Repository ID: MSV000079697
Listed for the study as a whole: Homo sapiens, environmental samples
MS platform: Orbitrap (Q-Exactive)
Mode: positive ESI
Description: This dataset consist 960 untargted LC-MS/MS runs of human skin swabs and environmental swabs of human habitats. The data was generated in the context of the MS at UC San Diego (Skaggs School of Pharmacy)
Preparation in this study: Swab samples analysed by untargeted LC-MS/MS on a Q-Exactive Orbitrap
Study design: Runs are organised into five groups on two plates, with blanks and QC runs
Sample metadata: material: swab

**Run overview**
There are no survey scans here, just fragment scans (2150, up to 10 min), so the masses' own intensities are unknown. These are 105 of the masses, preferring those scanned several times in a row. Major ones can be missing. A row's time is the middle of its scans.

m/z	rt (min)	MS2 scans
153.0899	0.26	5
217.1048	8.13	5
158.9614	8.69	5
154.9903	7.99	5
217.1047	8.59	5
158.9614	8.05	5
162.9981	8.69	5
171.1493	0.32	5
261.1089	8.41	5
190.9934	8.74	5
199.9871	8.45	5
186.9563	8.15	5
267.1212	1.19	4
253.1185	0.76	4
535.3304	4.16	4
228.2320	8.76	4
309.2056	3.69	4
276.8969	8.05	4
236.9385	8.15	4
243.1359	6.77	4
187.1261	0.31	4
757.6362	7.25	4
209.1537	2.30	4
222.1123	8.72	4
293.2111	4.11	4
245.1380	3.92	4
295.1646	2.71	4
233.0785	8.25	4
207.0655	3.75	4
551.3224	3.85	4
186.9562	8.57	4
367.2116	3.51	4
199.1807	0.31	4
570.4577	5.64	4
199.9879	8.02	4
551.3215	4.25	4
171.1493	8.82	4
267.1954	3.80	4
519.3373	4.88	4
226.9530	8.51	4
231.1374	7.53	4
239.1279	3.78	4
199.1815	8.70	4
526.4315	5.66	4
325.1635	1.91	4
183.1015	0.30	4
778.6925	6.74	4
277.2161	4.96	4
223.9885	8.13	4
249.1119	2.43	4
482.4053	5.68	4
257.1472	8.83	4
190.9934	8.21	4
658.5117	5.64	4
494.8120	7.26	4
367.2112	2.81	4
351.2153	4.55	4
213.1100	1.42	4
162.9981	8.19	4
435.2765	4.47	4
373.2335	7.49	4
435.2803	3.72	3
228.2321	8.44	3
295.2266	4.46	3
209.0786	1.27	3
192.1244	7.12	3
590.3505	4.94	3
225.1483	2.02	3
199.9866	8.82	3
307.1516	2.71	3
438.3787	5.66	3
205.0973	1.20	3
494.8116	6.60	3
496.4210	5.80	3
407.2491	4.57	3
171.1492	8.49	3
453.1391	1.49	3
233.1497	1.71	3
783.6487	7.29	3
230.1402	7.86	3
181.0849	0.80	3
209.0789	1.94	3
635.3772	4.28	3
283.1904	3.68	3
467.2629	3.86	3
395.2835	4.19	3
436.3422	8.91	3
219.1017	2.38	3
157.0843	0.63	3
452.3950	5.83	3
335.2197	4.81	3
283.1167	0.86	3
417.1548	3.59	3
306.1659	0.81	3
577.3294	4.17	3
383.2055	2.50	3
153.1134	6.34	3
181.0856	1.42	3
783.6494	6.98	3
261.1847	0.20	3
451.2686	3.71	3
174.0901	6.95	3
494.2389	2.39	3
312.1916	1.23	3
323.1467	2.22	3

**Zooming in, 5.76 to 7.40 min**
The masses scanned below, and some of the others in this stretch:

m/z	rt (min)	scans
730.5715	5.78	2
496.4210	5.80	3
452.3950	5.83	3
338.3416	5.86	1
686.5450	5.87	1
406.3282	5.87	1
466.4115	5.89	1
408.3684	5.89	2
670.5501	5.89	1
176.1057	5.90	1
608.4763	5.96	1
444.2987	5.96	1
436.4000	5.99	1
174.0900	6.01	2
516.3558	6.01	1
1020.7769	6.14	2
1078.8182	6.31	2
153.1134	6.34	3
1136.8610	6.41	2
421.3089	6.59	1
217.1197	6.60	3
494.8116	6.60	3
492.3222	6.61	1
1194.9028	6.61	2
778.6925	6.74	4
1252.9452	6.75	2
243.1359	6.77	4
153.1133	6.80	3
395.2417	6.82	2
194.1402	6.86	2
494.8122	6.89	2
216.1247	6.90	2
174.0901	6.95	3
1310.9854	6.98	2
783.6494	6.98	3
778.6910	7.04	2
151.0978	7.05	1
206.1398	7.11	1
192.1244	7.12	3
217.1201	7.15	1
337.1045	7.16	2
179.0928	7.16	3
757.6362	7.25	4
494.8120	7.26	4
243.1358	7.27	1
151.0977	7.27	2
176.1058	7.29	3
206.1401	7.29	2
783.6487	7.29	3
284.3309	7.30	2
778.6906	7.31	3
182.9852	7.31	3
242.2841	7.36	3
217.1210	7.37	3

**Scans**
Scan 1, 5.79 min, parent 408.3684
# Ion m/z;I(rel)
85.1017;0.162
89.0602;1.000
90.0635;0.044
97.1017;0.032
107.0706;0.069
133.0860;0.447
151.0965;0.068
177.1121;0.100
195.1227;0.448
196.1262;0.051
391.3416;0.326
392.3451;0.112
Tentatively 2-[2-[2-(2-tetradecoxyethoxy)ethoxy]ethoxy]ethanol, CCCCCCCCCCCCCCOCCOCCOCCOCCO or a related isomer (C22H46O5, [M+NH4]+).
Annotated peaks:
- 85.1017: C6H13+
- 107.0706: C4H11O3+
- 151.0965: C6H15O4+
- 195.1227: C8H19O5+
- 391.3416: C22H47O5+

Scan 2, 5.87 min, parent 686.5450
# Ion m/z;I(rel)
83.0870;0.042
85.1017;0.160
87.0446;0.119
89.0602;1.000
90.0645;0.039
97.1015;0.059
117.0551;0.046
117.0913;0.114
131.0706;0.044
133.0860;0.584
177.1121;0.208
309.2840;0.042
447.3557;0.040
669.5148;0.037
Tentatively CCCCCCCCCCCCCCCOCCOCCOCCOCCOCCOCCOCCOCCOCCOCCO or a related isomer (C35H72O11, [M+NH4]+). Likely class: Organooxygen compounds.
Annotated peaks:
- 85.1017: C6H13+
- 87.0446: C4H7O2+
- 89.0602: C4H9O2+
- 97.1015: C7H13+
- 117.0551: C5H9O3+
- 117.0913: C6H13O2+
- 131.0706: C6H11O3+
- 133.0860: C6H13O3+
- 177.1121: C8H17O4+

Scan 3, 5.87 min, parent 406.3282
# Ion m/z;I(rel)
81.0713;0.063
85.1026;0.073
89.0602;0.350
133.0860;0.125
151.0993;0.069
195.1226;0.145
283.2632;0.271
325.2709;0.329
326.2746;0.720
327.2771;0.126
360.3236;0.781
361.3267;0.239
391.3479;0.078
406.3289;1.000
Likely formula C23H45NO3 ([M+Na]+, ion C23H45NNaO3+). Another ion of the same compound would help confirm this.
Annotated peaks:
- 283.2632: C18H35O2+
- 325.2709: C18H38NaO3+
- 360.3236: C22H43NNaO+
- 406.3289: C23H45NNaO3+ precursor

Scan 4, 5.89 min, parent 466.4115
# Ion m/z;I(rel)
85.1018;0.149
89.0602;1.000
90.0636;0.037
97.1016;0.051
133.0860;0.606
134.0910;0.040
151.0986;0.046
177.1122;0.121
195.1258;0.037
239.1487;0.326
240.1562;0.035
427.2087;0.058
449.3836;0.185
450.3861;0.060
Tentatively CCCCCCCCCCCCCCCOCCOCCOCCOCCOCCO or a related isomer (C25H52O6, [M+NH4]+).
Annotated peaks:
- 85.1018: C6H13+
- 97.1016: C7H13+
- 239.1487: C10H23O6+
- 449.3836: C25H53O6+

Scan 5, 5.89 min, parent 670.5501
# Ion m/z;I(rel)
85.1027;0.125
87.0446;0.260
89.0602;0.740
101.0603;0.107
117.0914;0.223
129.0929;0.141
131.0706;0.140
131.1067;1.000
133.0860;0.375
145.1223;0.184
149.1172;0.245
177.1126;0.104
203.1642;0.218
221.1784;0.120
By mass alone: 149.1172 C7H17O3+, 145.1223 C8H17O2+, 133.0860 C6H13O3+, 131.1067 C7H15O2+, 131.0706 C6H11O3+, 117.0914 C6H13O2+, 101.0603 C5H9O2+, 89.0602 C4H9O2+, 87.0446 C4H7O2+. Possible markers: 133.0860 (polyethylene glycol unit), 89.0602 (polyethylene glycol unit).

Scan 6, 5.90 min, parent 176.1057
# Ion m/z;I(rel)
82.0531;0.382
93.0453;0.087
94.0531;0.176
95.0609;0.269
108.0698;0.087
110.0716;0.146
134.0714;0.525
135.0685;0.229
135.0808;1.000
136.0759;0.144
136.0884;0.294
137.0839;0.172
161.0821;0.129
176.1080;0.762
By mass alone: 136.0759 C8H10NO+, 134.0714 C7H8N3+.

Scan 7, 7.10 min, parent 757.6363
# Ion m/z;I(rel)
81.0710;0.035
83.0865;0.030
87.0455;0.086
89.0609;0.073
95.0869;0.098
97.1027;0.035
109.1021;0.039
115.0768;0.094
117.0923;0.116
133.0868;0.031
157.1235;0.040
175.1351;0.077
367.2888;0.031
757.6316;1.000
No confident match or formula.

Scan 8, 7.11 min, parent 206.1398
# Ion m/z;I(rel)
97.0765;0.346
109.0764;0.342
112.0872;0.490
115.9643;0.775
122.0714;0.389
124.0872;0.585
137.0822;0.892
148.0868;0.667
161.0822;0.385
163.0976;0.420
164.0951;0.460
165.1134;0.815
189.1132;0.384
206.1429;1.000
Losses from the precursor: NH3 to 189.1132, C2H7N to 161.0822. By mass alone: 161.0822 C8H9N4+, 148.0868 C8H10N3+, 137.0822 C6H9N4+, 124.0872 C6H10N3+, 122.0714 C6H8N3+, 109.0764 C6H9N2+, 97.0765 C5H9N2+.

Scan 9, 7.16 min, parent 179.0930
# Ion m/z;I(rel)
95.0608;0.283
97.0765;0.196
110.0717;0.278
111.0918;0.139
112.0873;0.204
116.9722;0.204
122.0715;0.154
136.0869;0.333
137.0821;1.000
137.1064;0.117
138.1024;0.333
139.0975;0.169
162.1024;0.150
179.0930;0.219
Likely formula C8H10N4O ([M+H]+, ion C8H11N4O+).
Annotated peaks:
- 95.0608: C5H7N2+
- 97.0765: C5H9N2+
- 110.0717: C5H8N3+
- 111.0918: C6H11N2+
- 112.0873: C5H10N3+
- 122.0715: C6H8N3+
- 136.0869: C7H10N3+
- 137.0821: C6H9N4+
- 179.0930: C8H11N4O+ precursor

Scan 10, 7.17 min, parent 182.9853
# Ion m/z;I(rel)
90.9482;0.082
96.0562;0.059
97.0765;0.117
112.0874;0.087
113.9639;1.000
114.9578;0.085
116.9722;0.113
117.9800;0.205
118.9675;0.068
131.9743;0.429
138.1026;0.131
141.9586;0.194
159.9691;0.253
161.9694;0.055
Reads as inorganic or metal-containing ion.

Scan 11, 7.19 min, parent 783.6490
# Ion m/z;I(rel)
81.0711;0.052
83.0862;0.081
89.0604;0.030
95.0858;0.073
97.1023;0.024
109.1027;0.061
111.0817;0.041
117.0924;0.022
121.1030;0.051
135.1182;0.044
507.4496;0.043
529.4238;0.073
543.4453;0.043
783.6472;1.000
Ion formula C48H88NaO6+; adduct and structure open. Another ion of the same compound would help confirm this.

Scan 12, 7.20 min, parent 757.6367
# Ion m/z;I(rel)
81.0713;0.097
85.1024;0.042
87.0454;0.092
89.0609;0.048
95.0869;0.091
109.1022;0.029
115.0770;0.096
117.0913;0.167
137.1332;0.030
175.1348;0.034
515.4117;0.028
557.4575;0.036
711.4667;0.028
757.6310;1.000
By mass alone: 137.1332 C10H17+, 117.0913 C6H13O2+.

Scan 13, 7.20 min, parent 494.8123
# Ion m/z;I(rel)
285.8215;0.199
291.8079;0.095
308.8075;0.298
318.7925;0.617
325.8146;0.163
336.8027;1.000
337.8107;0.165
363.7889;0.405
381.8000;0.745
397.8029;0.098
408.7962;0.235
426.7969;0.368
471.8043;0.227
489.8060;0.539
Reads as inorganic or metal-containing ion.

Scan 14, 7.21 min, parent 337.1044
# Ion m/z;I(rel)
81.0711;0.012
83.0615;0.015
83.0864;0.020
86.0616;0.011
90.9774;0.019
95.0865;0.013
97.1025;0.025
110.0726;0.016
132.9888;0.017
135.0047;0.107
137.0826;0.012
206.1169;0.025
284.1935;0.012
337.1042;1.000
Ion formula C18H18NaO5+; adduct and structure open. This scan alone may not settle the call.
Annotated peaks:
- 83.0864: C6H11+
- 95.0865: C7H11+
- 135.0047: C5H4NaO3+
- 337.1042: C18H18NaO5+ precursor

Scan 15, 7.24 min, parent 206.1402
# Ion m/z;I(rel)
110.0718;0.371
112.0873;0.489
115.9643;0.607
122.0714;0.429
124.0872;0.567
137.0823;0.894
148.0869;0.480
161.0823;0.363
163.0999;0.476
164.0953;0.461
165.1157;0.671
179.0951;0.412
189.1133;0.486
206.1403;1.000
Tentative composition C10H16N5+.

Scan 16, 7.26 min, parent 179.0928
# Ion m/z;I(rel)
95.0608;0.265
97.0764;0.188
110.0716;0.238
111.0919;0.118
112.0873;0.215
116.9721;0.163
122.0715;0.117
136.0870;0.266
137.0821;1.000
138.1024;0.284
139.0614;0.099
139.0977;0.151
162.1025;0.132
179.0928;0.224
Likely formula C8H10N4O ([M+H]+, ion C8H11N4O+).
Annotated peaks:
- 95.0608: C5H7N2+
- 97.0764: C5H9N2+
- 110.0716: C5H8N3+
- 111.0919: C6H11N2+
- 112.0873: C5H10N3+
- 122.0715: C6H8N3+
- 136.0870: C7H10N3+
- 137.0821: C6H9N4+
- 139.0614: C5H7N4O+
- 179.0928: C8H11N4O+ precursor

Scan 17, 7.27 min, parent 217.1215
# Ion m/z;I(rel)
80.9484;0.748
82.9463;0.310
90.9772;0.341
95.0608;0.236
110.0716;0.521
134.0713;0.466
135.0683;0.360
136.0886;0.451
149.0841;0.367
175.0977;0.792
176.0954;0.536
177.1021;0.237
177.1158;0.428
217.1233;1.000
By mass alone: 134.0713 C7H8N3+, 95.0608 C5H7N2+.

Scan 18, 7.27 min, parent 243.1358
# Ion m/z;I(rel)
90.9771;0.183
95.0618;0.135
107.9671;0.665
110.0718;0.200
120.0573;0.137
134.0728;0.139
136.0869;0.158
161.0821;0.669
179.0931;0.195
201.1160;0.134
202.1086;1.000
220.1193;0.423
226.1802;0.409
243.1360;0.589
Ion formula C12H15N6+; adduct and structure open. Another ion of the same compound would help confirm this.

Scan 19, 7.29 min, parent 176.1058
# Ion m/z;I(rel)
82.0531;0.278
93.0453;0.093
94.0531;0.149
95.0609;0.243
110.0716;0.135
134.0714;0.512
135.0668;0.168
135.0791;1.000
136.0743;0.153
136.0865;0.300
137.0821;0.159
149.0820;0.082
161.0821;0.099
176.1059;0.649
By mass alone: 137.0821 C6H9N4+, 136.0865 C7H10N3+, 134.0714 C7H8N3+.

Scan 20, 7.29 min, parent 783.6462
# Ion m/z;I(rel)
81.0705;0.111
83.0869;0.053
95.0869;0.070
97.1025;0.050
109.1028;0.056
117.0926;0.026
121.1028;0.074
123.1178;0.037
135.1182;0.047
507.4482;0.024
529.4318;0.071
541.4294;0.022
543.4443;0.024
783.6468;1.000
Ion formula C48H88NaO6+; adduct and structure open. Another ion of the same compound would help confirm this.

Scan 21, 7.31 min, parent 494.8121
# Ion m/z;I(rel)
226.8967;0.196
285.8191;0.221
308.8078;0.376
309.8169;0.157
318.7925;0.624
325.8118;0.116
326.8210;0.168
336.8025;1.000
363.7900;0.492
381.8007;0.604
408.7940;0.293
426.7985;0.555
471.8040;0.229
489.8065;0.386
Reads as inorganic or metal-containing ion.

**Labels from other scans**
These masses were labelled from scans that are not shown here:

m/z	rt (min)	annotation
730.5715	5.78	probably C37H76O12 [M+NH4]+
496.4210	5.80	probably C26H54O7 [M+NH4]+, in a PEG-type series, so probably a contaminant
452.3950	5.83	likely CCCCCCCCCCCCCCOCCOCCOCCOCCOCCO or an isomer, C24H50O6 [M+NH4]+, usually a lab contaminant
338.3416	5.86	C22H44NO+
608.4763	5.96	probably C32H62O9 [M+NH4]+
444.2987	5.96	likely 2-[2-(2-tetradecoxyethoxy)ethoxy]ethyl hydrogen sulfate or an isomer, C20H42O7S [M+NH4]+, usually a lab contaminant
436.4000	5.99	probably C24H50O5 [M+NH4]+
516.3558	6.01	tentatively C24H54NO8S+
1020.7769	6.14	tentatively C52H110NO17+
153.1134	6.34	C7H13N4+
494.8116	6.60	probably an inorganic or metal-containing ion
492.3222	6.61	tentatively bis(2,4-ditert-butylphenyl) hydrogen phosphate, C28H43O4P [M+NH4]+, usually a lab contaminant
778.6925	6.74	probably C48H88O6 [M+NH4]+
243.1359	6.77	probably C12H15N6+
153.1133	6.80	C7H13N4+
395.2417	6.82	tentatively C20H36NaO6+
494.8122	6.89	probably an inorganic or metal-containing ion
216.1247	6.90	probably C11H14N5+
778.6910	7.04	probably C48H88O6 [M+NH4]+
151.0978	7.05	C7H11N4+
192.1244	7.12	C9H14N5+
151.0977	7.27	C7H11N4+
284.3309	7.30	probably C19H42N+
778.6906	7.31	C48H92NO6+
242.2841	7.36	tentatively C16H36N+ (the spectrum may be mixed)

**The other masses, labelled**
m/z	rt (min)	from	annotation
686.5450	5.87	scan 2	tentatively CCCCCCCCCCCCCCCOCCOCCOCCOCCOCCOCCOCCOCCOCCOCCO or an isomer, C35H72O11 [M+NH4]+, usually a lab contaminant
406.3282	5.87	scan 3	probably C23H45NO3 [M+Na]+
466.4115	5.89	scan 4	tentatively CCCCCCCCCCCCCCCOCCOCCOCCOCCOCCO or an isomer, C25H52O6 [M+NH4]+, usually a lab contaminant
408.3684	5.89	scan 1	tentatively 2-[2-[2-(2-tetradecoxyethoxy)ethoxy]ethoxy]ethanol or an isomer, C22H46O5 [M+NH4]+, usually a lab contaminant
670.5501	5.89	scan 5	unassigned
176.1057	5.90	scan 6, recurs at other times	unassigned (perhaps background, or a peak's tail)
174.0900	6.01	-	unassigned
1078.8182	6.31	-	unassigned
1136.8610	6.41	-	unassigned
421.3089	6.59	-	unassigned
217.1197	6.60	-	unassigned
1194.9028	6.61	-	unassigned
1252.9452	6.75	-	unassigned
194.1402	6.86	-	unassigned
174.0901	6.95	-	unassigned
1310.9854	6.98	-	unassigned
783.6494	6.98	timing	probably [M+Na]+ of the molecule that gives 778.6910 (C48H88O6)
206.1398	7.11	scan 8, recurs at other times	unassigned (perhaps background, or a peak's tail)
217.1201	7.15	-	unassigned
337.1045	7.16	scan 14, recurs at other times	probably C18H18NaO5+ (perhaps background, or a peak's tail)
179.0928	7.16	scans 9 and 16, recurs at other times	probably C8H10N4O [M+H]+ (perhaps background, or a peak's tail)
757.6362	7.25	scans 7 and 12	unassigned
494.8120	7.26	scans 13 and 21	probably an inorganic or metal-containing ion
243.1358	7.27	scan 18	probably C12H15N6+
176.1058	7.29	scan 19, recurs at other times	unassigned (perhaps background, or a peak's tail)
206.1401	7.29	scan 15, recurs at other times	tentatively C10H16N5+ (perhaps background, or a peak's tail)
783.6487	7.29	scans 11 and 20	probably C48H88NaO6+
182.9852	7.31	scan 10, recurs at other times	probably an inorganic or metal-containing ion (perhaps background, or a peak's tail)
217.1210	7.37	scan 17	unassigned

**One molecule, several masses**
- At 7.04 min, 2 masses probably come from one molecule, C48H88O6: 778.6910 [M+NH4]+ and 783.6494 [M+Na]+.